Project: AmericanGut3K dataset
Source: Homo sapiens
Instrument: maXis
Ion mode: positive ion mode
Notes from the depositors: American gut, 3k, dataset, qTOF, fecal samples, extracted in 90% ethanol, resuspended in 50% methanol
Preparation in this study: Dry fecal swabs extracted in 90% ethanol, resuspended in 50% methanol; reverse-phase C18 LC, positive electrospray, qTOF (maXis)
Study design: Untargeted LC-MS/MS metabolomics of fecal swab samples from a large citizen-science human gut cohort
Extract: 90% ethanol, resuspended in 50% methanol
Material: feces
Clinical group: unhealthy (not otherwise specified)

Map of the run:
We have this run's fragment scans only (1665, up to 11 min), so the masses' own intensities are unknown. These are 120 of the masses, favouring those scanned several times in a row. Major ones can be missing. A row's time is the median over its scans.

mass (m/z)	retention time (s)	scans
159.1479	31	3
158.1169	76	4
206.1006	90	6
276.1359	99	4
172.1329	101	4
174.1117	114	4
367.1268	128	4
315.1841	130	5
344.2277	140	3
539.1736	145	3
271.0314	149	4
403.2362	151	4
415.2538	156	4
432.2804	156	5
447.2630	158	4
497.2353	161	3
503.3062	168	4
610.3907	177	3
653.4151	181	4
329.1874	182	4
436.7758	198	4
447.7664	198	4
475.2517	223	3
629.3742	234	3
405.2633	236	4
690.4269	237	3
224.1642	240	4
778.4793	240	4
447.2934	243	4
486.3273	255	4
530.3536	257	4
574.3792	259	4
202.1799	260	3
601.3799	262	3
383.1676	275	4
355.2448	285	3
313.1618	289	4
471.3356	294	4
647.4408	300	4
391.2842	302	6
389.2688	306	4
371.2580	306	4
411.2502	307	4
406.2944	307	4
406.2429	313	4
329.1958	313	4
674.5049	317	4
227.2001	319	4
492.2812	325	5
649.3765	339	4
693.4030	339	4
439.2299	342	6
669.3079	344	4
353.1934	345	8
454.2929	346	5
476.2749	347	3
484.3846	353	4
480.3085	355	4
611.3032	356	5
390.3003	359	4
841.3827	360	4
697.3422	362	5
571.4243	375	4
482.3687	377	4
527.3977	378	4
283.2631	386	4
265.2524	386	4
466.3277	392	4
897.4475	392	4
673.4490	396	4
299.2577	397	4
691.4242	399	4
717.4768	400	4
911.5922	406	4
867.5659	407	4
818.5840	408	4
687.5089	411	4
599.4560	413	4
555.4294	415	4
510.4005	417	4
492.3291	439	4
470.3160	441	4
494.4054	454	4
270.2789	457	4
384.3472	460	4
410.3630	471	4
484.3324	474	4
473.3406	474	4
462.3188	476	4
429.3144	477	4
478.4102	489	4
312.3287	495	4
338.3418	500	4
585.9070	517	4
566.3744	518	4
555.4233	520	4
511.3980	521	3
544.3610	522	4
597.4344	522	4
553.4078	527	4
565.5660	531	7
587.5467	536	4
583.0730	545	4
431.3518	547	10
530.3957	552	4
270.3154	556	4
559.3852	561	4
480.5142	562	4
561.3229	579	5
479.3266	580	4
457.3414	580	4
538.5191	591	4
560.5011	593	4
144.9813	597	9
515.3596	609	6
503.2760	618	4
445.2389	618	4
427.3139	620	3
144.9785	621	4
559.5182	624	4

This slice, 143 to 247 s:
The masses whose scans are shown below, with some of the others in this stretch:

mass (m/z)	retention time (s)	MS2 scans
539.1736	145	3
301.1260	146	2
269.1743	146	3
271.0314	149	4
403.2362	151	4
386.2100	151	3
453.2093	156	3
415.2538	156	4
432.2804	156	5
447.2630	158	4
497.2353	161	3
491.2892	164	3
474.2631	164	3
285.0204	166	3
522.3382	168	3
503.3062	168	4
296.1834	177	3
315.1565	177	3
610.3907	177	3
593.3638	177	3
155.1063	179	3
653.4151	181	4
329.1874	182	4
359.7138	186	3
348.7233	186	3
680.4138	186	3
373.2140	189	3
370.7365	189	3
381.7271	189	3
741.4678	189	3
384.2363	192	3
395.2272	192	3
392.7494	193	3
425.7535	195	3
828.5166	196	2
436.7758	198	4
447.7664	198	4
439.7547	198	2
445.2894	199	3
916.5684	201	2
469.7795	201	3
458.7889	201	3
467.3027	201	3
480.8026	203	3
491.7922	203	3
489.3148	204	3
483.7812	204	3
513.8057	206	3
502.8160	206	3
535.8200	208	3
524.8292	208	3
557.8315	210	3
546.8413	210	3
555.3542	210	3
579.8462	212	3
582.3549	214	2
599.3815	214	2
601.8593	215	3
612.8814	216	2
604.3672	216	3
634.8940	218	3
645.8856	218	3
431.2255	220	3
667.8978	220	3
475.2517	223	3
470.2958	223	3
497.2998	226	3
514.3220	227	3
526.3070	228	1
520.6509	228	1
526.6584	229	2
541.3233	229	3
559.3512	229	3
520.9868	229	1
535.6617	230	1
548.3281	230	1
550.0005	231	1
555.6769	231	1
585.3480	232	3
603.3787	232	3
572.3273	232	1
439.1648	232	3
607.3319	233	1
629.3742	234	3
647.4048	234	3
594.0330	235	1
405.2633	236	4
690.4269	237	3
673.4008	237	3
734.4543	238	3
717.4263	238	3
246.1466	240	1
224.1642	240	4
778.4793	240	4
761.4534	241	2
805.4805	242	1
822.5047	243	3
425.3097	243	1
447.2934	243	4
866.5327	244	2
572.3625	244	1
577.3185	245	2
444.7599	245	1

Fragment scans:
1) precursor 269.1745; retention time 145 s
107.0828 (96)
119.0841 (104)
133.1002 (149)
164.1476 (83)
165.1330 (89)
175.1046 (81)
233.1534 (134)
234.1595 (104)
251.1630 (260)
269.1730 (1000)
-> The ion is C15H25O4+.

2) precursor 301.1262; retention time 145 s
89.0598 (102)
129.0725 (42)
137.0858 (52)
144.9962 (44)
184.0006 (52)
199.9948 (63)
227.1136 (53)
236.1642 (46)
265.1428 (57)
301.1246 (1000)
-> Ion formula probably C12H22NaO7+. This ion alone may not settle the call.

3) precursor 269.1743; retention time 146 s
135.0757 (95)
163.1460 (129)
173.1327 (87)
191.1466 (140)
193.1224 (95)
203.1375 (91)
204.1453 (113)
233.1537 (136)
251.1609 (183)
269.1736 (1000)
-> C15H25O4+; most likely C15H24O4 as [M+H]+. No structure assigned.

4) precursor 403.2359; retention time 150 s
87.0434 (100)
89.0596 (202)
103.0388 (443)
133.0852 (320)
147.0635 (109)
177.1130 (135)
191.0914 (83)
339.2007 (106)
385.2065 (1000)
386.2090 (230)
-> Likely magnesium adduct ion: MgC14H36N4O6Na+. (p = 0.73)

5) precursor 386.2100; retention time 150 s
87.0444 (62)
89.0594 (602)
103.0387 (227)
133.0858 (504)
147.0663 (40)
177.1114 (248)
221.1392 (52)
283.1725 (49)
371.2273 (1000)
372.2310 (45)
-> Likely magnesium adduct ion: MgC13H34N2O9+. A better scan would help confirm this. (p = 0.73)

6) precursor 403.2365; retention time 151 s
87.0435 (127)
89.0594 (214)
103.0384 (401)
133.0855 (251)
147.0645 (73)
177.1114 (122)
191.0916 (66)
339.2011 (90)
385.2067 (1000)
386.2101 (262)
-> Likely magnesium adduct ion: MgC14H36N4O6Na+. (p = 0.73)

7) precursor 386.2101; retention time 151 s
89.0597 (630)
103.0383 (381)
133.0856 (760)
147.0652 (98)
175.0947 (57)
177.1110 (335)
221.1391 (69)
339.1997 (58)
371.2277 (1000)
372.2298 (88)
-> Likely magnesium adduct ion: MgC13H34N2O9+. (p = 0.74)

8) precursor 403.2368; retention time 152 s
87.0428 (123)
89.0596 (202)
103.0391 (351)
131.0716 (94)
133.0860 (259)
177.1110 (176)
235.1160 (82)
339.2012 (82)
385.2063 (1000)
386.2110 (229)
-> Likely magnesium adduct ion: MgC14H36N4O6Na+. (p = 0.73)

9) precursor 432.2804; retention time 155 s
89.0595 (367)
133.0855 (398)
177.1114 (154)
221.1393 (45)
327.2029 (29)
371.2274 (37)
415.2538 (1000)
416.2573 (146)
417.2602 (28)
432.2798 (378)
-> Likely Nonaethylene glycol, OCCOCCOCCOCCOCCOCCOCCOCCOCCO (C18H38O10, [M+NH4]+). (p = 0.87). Likely class: Organooxygen compounds.
Chance of each structure for C18H38O10 [M+NH4]+: 0.87 Nonaethylene glycol, OCCOCCOCCOCCOCCOCCOCCOCCOCCO; 0.13 other
Peak assignments: 432.2798 precursor; 415.2538 C18H39O10+ loss of NH3; 221.1393 C10H21O5+; 177.1114 C8H17O4+; 133.0855 C6H13O3+; 89.0595 C4H9O2+

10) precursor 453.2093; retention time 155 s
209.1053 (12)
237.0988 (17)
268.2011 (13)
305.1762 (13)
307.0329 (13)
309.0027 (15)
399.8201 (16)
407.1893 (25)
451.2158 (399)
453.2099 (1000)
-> Elutes with scan 9, and the two masses fit one molecule, C18H38O10, as [M+NH4]+ there and [M+K]+ here. So this ion is probably C18H38KO10+.

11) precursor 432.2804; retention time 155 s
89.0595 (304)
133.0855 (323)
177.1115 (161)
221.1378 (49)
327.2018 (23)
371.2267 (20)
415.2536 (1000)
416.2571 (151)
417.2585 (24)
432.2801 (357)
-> Likely Nonaethylene glycol, OCCOCCOCCOCCOCCOCCOCCOCCOCCO (C18H38O10, [M+NH4]+). (p = 0.87). Likely class: Organooxygen compounds.
Chance of each structure for C18H38O10 [M+NH4]+: 0.87 Nonaethylene glycol, OCCOCCOCCOCCOCCOCCOCCOCCOCCO; 0.13 other
Peak assignments: 432.2801 precursor; 415.2536 C18H39O10+ loss of NH3; 221.1378 C10H21O5+; 177.1115 C8H17O4+; 133.0855 C6H13O3+; 89.0595 C4H9O2+

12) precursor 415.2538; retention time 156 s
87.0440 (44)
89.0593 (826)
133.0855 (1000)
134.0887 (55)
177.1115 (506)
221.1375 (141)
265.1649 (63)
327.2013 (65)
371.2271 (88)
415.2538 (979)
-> Elutes with scan 9, and together they fit one molecule, C18H38O10, as [M+NH4]+ there and [M+H]+ here. Level 2: Nonaethylene glycol | C18H38O10 | [M+H]+ | OCCOCCOCCOCCOCCOCCOCCOCCOCCO. Compound class: Organooxygen compounds.
Peak assignments: 415.2538 precursor; 371.2271 C16H35O9+ loss of C2H4O; 327.2013 C14H31O8+ loss of C4H8O2; 265.1649 C12H25O6+; 221.1375 C10H21O5+; 177.1115 C8H17O4+; 133.0855 C6H13O3+; 89.0593 C4H9O2+; 87.0440 C4H7O2+

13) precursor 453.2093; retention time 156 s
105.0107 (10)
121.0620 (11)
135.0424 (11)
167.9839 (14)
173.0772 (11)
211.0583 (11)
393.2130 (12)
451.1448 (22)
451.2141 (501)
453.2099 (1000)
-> Elutes with scan 9, and together they fit one molecule, C18H38O10, as [M+NH4]+ there and [M+K]+ here. That would make the ion C18H38KO10+.

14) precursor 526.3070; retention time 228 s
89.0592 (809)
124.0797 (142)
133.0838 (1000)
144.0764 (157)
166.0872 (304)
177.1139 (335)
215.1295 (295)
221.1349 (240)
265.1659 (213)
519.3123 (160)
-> Fragments with one fitting formula: 89.0592 C4H9O2+. Possible markers: 89.0592 (polyethylene glycol unit). Formula: undetermined. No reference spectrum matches.

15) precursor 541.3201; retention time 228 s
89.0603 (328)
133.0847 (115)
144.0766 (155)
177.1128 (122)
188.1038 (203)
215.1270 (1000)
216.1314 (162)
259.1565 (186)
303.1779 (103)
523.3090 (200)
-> Ion formula probably C25H49O12+. (p = 0.71).
Chance of each structure for C25H48O12 [M+H]+: 0.17 O=C(O)CCCCCCCC(=O)OCCOCCOCCOCCOCCOCCOCCOCCO (in silico); 0.83 other
Peak assignments: 523.3090 C25H47O11+ loss of H2O; 303.1779 C15H27O6+; 215.1270 C11H19O4+; 177.1128 C8H17O4+; 133.0847 C6H13O3+; 89.0603 C4H9O2+

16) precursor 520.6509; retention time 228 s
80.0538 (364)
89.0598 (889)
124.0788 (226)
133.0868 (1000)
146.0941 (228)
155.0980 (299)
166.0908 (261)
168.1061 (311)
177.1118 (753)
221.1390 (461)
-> Fragments with one fitting formula: 89.0598 C4H9O2+. Possible markers: 89.0598 (polyethylene glycol unit). Formula: undetermined. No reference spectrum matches.

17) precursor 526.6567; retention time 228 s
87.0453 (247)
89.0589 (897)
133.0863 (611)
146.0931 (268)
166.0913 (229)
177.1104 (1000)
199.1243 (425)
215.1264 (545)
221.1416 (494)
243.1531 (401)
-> Fragments with one fitting formula: 133.0863 C6H13O3+, 89.0589 C4H9O2+. Possible markers: 133.0863 (polyethylene glycol unit), 89.0589 (polyethylene glycol unit). Formula: undetermined. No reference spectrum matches.

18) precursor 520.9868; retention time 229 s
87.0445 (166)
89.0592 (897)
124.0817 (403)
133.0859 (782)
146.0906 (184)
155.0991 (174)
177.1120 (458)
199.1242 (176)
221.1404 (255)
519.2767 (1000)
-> Fragments with one fitting formula: 89.0592 C4H9O2+, 87.0445 C4H7O2+. Possible markers: 89.0592 (polyethylene glycol unit). Formula: undetermined. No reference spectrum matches.

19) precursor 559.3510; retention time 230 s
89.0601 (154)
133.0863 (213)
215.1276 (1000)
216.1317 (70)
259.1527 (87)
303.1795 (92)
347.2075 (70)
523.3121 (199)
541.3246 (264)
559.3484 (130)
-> Fragments with one fitting formula: 133.0863 C6H13O3+, 89.0601 C4H9O2+. Possible markers: 133.0863 (polyethylene glycol unit), 89.0601 (polyethylene glycol unit). Formula: undetermined. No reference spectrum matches.

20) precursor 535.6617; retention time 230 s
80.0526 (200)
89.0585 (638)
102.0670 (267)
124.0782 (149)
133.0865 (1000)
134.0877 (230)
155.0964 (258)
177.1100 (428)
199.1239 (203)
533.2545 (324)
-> Fragments with one fitting formula: 133.0865 C6H13O3+. Possible markers: 133.0865 (polyethylene glycol unit). Formula: undetermined. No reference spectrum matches.

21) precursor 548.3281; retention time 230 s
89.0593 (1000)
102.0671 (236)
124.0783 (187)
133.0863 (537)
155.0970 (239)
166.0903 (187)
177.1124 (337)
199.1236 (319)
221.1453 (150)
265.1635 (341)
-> Ion formula probably C23H50NO13+. A better scan would help confirm this.

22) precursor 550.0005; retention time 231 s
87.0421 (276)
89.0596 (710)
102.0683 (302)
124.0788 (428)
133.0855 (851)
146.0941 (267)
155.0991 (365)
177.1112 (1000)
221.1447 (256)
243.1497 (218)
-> Fragments with one fitting formula: 89.0596 C4H9O2+. Possible markers: 89.0596 (polyethylene glycol unit). Formula: undetermined. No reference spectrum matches.

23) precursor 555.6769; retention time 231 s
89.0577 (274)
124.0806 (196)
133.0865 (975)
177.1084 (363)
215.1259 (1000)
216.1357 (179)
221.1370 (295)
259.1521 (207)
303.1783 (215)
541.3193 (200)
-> Fragments with one fitting formula: 133.0865 C6H13O3+. Possible markers: 133.0865 (polyethylene glycol unit). Formula: undetermined. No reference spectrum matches.

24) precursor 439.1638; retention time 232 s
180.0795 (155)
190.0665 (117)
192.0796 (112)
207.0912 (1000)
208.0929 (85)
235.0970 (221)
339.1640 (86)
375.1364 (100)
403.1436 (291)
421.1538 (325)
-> C22H24ClN6O2+; most likely C22H23ClN6O2 as [M+H]+. No structure assigned. (p = 0.94). Likely class: Azoles.
Chance of each structure for C22H23ClN6O2 [M+H]+: 0.19 CC(O)CCc1nc(Cl)c(CO)n1Cc1ccc(-c2ccccc2-c2nn[nH]n2)cc1; 0.15 CCCC(O)c1nc(Cl)c(CO)n1Cc1ccc(-c2ccccc2-c2nn[nH]n2)cc1; 0.66 other
Peak assignments: 421.1538 C22H22ClN6O+ loss of H2O; 403.1436 C22H20ClN6+ loss of 2 H2O; 235.0970 C14H11N4+; 207.0912 C14H11N2+; 192.0796 C14H10N+; 180.0795 C13H10N+

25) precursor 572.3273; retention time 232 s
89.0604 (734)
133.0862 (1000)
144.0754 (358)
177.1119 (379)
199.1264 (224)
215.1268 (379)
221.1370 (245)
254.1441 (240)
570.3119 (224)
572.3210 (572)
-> Fragments with one fitting formula: 133.0862 C6H13O3+, 89.0604 C4H9O2+. Possible markers: 133.0862 (polyethylene glycol unit), 89.0604 (polyethylene glycol unit). Formula: undetermined. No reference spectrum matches.

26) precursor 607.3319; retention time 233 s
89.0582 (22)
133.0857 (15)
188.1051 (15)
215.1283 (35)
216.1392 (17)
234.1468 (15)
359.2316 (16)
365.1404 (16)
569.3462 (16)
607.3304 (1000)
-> The ion is C29H51O13+. A better scan would help confirm this.

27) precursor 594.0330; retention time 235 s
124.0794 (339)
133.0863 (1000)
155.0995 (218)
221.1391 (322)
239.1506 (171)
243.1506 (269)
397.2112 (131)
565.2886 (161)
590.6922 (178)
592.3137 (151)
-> Fragments with one fitting formula: 133.0863 C6H13O3+. Possible markers: 133.0863 (polyethylene glycol unit). Formula: undetermined. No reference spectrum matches.

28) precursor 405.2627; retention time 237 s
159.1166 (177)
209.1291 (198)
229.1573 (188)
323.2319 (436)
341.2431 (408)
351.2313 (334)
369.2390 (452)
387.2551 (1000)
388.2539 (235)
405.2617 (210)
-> The ion is C24H37O5+. A better scan would help confirm this.

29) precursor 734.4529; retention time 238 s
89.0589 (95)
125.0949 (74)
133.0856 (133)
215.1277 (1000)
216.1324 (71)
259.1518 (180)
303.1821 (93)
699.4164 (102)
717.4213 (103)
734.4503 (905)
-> C33H68NO16+; most likely C33H64O16 as [M+NH4]+. No structure assigned. (p = 0.89).
Chance of each structure for C33H64O16 [M+NH4]+: 0.19 O=C(O)CCCCCCCC(=O)OCCOCCOCCOCCOCCOCCOCCOCCOCCOCCOCCOCCO (in silico); 0.81 other
Peak assignments: 734.4503 precursor; 717.4213 C33H65O16+ loss of NH3; 699.4164 C33H63O15+ loss of H2O + NH3; 215.1277 C11H19O4+; 133.0856 C6H13O3+; 125.0949 C8H13O+; 89.0589 C4H9O2+

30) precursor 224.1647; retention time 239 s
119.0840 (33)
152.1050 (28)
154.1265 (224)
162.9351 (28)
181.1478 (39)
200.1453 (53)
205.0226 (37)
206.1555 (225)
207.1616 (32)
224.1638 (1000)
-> Ion formula probably C13H22NO2+. A better scan would help confirm this.

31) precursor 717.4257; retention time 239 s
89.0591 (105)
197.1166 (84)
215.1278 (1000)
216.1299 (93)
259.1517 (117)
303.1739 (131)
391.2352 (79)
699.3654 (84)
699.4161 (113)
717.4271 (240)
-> Elutes with scan 29, and the two masses fit one molecule, C33H64O16, as [M+NH4]+ there and [M+H]+ here. So this ion is probably C33H65O16+.
Chance of each structure for C33H64O16 [M+H]+: 0.07 O=C(O)CCCCCCCC(=O)OCCOCCOCCOCCOCCOCCOCCOCCOCCOCCOCCOCCO (in silico); 0.03 O=C(CCCCCCCC(=O)OCCOCCOCCOCCOCCOCCO)OCCOCCOCCOCCOCCOCCO (in silico); 0.90 other
Peak assignments: 717.4271 precursor; 699.4161 C33H63O15+ loss of H2O; 303.1739 C22H23O+; 215.1278 C11H19O4+; 197.1166 C11H17O3+; 89.0591 C4H9O2+

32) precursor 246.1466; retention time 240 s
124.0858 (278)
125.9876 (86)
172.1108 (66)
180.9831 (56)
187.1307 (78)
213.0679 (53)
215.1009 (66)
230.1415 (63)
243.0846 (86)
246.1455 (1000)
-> Ion formula probably C13H21NNaO2+. This ion alone may not settle the call.

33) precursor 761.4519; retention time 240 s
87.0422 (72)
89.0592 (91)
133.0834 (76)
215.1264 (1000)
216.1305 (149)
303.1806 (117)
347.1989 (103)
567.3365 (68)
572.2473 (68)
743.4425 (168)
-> C35H69O17+; most likely C35H68O17 as [M+H]+. No structure assigned. A better scan would help confirm this. (p = 0.86).
Chance of each structure for C35H68O17 [M+H]+: 0.15 O=C(O)CCCCCCCC(=O)OCCOCCOCCOCCOCCOCCOCCOCCOCCOCCOCCOCCOCCO (in silico); 0.85 other
Peak assignments: 743.4425 C35H67O16+ loss of H2O; 567.3365 C27H51O12+; 347.1989 C24H27O2+; 303.1806 C15H27O6+; 215.1264 C11H19O4+; 89.0592 C4H9O2+

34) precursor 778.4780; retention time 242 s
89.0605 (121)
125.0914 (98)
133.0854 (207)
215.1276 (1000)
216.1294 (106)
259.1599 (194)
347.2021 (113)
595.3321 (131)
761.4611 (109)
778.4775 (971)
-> Appears at about the same time as scan 33, and the two masses fit one molecule, C35H68O17, as [M+H]+ there and [M+NH4]+ here. So this ion is probably C35H72NO17+.
Chance of each structure for C35H68O17 [M+NH4]+: 0.18 O=C(O)CCCCCCCC(=O)OCCOCCOCCOCCOCCOCCOCCOCCOCCOCCOCCOCCOCCO (in silico); 0.82 other
Peak assignments: 778.4775 precursor; 347.2021 C24H27O2+; 215.1276 C11H19O4+; 133.0854 C6H13O3+; 89.0605 C4H9O2+

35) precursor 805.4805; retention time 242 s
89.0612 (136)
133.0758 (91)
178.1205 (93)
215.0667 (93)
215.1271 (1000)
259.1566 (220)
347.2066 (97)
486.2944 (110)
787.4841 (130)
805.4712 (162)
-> Ion formula probably C37H73O18+. This ion alone may not settle the call. (p = 0.88).
Peak assignments: 805.4712 precursor; 347.2066 C17H31O7+; 215.1271 C11H19O4+

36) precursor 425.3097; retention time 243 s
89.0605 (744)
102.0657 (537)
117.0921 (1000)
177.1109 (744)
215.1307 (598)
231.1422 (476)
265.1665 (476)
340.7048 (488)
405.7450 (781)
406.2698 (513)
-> Ion formula probably C21H45O8+. A better scan would help confirm this.

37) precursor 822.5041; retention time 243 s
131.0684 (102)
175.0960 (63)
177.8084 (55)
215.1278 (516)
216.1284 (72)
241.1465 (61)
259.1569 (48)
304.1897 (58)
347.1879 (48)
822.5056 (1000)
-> C37H76NO18+; most likely C37H72O18 as [M+NH4]+. No structure assigned. A better scan would help confirm this. (p = 0.86).
Chance of each structure for C37H72O18 [M+NH4]+: 0.16 O=C(O)CCCCCCCC(=O)OCCOCCOCCOCCOCCOCCOCCOCCOCCOCCOCCOCCOCCOCCO (in silico); 0.84 other
Peak assignments: 822.5056 precursor; 304.1897 C18H26NO3+; 241.1465 C16H19NO+•; 215.1278 C11H19O4+; 175.0960 C8H15O4+

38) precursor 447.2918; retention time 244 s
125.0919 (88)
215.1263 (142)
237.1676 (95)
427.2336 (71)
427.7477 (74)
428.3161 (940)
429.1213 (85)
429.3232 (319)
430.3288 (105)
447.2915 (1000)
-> Ion formula probably C21H44NaO8+. This ion alone may not settle the call.

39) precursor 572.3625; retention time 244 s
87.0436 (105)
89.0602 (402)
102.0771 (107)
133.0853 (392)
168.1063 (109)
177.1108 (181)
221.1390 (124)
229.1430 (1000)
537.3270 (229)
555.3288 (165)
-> Ion formula probably C26H54NO12+. A better scan would help confirm this. (p = 0.76).
Peak assignments: 537.3270 C26H49O11+ loss of H2O + NH3; 229.1430 C12H21O4+; 221.1390 C10H21O5+; 177.1108 C8H17O4+; 133.0853 C6H13O3+; 89.0602 C4H9O2+; 87.0436 C4H7O2+

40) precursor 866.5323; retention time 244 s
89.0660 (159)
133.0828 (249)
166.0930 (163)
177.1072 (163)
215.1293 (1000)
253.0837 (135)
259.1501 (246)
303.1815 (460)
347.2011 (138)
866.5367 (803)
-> The ion is C39H80NO19+. A better scan would help confirm this.

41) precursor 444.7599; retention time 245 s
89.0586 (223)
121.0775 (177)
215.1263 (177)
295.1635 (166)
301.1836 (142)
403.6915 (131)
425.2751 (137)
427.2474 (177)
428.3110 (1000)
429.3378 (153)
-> Fragments with one fitting formula: 89.0586 C4H9O2+. Possible markers: 89.0586 (polyethylene glycol unit). Formula: undetermined. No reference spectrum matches.

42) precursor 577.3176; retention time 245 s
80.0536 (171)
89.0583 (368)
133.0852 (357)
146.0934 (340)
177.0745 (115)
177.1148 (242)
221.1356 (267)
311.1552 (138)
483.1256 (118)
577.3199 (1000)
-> Ion formula probably C28H49O12+. A better scan would help confirm this.

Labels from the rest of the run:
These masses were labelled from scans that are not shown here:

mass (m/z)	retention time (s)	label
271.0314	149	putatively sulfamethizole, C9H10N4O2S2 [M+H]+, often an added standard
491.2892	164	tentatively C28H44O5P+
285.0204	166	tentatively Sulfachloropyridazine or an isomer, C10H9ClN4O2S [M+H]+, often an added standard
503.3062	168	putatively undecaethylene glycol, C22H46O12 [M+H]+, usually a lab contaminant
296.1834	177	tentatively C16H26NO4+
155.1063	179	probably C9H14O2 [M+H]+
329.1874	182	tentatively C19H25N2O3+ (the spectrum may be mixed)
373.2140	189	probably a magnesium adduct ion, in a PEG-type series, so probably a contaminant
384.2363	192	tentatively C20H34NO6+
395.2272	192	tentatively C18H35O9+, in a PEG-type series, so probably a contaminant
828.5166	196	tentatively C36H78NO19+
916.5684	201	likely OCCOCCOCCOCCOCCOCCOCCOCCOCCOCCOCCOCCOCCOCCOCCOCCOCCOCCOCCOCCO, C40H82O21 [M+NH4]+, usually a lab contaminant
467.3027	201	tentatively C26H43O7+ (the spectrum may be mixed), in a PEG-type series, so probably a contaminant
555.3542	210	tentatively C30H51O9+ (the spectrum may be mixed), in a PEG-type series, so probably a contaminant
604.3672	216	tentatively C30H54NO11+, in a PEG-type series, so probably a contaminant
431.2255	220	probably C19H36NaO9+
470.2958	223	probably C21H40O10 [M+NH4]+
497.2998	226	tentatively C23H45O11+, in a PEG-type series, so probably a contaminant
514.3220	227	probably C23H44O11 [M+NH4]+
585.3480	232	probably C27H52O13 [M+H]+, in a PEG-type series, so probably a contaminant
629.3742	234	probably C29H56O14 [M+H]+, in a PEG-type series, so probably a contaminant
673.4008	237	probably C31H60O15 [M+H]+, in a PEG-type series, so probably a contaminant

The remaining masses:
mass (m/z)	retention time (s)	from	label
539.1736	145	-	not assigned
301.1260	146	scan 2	tentatively C12H22NaO7+
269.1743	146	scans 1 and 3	probably C15H24O4 [M+H]+
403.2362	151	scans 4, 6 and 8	probably a magnesium adduct ion
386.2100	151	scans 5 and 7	probably a magnesium adduct ion, in a PEG-type series, so probably a contaminant
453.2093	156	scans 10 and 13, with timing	probably [M+K]+ of the molecule that gives 415.2538 (putatively Nonaethylene glycol), usually a lab contaminant
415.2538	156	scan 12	putatively Nonaethylene glycol, C18H38O10 [M+H]+, usually a lab contaminant
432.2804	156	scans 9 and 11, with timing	probably [M+NH4]+ of the molecule that gives 415.2538 (putatively Nonaethylene glycol), usually a lab contaminant
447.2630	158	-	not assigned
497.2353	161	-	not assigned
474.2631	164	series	likely a PEG-type polymer or detergent, one of a series with steps of C2H4O
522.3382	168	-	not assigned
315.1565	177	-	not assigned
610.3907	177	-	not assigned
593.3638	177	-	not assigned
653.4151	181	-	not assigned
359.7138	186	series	likely a PEG-type polymer or detergent, one of a series with steps of C2H4O
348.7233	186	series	likely a PEG-type polymer or detergent, one of a series with steps of C2H4O
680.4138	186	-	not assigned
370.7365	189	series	likely a PEG-type polymer or detergent, one of a series with steps of C2H4O
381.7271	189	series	likely a PEG-type polymer or detergent, one of a series with steps of C2H4O
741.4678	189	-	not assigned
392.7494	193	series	likely a PEG-type polymer or detergent, one of a series with steps of C2H4O
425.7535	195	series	likely a PEG-type polymer or detergent, one of a series with steps of C2H4O
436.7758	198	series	likely a PEG-type polymer or detergent, one of a series with steps of C2H4O
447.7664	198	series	likely a PEG-type polymer or detergent, one of a series with steps of C2H4O
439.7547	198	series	likely a PEG-type polymer or detergent, one of a series with steps of C2H4O
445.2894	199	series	likely a PEG-type polymer or detergent, one of a series with steps of C2H4O
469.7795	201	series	likely a PEG-type polymer or detergent, one of a series with steps of C2H4O
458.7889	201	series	likely a PEG-type polymer or detergent, one of a series with steps of C2H4O
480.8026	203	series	likely a PEG-type polymer or detergent, one of a series with steps of C2H4O
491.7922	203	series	likely a PEG-type polymer or detergent, one of a series with steps of C2H4O
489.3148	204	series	likely a PEG-type polymer or detergent, one of a series with steps of C2H4O
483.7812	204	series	likely a PEG-type polymer or detergent, one of a series with steps of C2H4O
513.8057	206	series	likely a PEG-type polymer or detergent, one of a series with steps of C2H4O
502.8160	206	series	likely a PEG-type polymer or detergent, one of a series with steps of C2H4O
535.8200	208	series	likely a PEG-type polymer or detergent, one of a series with steps of C2H4O
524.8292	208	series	likely a PEG-type polymer or detergent, one of a series with steps of C2H4O
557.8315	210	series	likely a PEG-type polymer or detergent, one of a series with steps of C2H4O
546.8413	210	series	likely a PEG-type polymer or detergent, one of a series with steps of C2H4O
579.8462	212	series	likely a PEG-type polymer or detergent, one of a series with steps of C2H4O
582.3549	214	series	likely a PEG-type polymer or detergent, one of a series with steps of C2H4O
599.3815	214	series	likely a PEG-type polymer or detergent, one of a series with steps of C2H4O
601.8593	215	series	likely a PEG-type polymer or detergent, one of a series with steps of C2H4O
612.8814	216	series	likely a PEG-type polymer or detergent, one of a series with steps of C2H4O
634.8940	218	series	likely a PEG-type polymer or detergent, one of a series with steps of C2H4O
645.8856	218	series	likely a PEG-type polymer or detergent, one of a series with steps of C2H4O
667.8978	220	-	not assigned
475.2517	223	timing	probably [M+Na]+ of the molecule that gives 470.2958 (C21H40O10)
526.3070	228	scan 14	not assigned
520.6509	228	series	likely a PEG-type polymer or detergent, one of a series with steps of C2H4O
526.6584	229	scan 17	not assigned
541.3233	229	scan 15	tentatively C25H49O12+, in a PEG-type series, so probably a contaminant
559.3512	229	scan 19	not assigned
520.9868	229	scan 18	not assigned
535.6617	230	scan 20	not assigned
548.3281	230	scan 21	tentatively C23H50NO13+
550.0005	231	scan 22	not assigned
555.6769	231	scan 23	not assigned
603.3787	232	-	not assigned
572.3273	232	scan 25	not assigned
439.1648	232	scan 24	probably C22H23ClN6O2 [M+H]+
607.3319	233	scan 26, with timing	probably C29H51O13+, though it may just be [M+Na]+ of the molecule that gives 585.3480 (C27H52O13)
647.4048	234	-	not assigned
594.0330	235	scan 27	not assigned
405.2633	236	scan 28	probably C24H37O5+
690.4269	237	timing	probably [M+NH4]+ of the molecule that gives 673.4008 (C31H60O15), in a PEG-type series, so probably a contaminant
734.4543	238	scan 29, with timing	probably [M+NH4]+ of the molecule that gives 717.4263 (C33H64O16), in a PEG-type series, so probably a contaminant
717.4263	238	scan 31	probably C33H64O16 [M+H]+, in a PEG-type series, so probably a contaminant
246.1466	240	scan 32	tentatively C13H21NNaO2+
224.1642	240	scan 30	tentatively C13H22NO2+
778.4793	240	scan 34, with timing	probably [M+NH4]+ of the molecule that gives 761.4534 (C35H68O17), in a PEG-type series, so probably a contaminant
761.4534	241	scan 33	probably C35H68O17 [M+H]+, in a PEG-type series, so probably a contaminant
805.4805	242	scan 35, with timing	probably [M+H]+ of the molecule that gives 822.5047 (C37H72O18), in a PEG-type series, so probably a contaminant
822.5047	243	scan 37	probably C37H72O18 [M+NH4]+, in a PEG-type series, so probably a contaminant
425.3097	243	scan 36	tentatively C21H45O8+
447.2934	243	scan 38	tentatively C21H44NaO8+
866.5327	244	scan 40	probably C39H80NO19+, in a PEG-type series, so probably a contaminant
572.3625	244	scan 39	tentatively C26H54NO12+
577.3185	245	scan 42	tentatively C28H49O12+
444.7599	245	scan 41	not assigned

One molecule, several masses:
- At 156 s, 3 masses probably come from one molecule, putatively Nonaethylene glycol (C18H38O10), usually a lab contaminant: 415.2538 [M+H]+, 432.2804 [M+NH4]+ and 453.2093 [M+K]+.
- At 223 s, 2 masses probably come from one molecule, C21H40O10: 470.2958 [M+NH4]+ and 475.2517 [M+Na]+.
- At 237 s, 2 masses probably come from one molecule, C31H60O15, in a PEG-type series, so probably a contaminant: 673.4008 [M+H]+ and 690.4269 [M+NH4]+.
- At 238 s, 2 masses probably come from one molecule, C33H64O16, in a PEG-type series, so probably a contaminant: 717.4263 [M+H]+ and 734.4543 [M+NH4]+.
- At 241 s, 2 masses probably come from one molecule, C35H68O17, in a PEG-type series, so probably a contaminant: 761.4534 [M+H]+ and 778.4793 [M+NH4]+.
- At 243 s, 2 masses probably come from one molecule, C37H72O18, in a PEG-type series, so probably a contaminant: 822.5047 [M+NH4]+ and 805.4805 [M+H]+.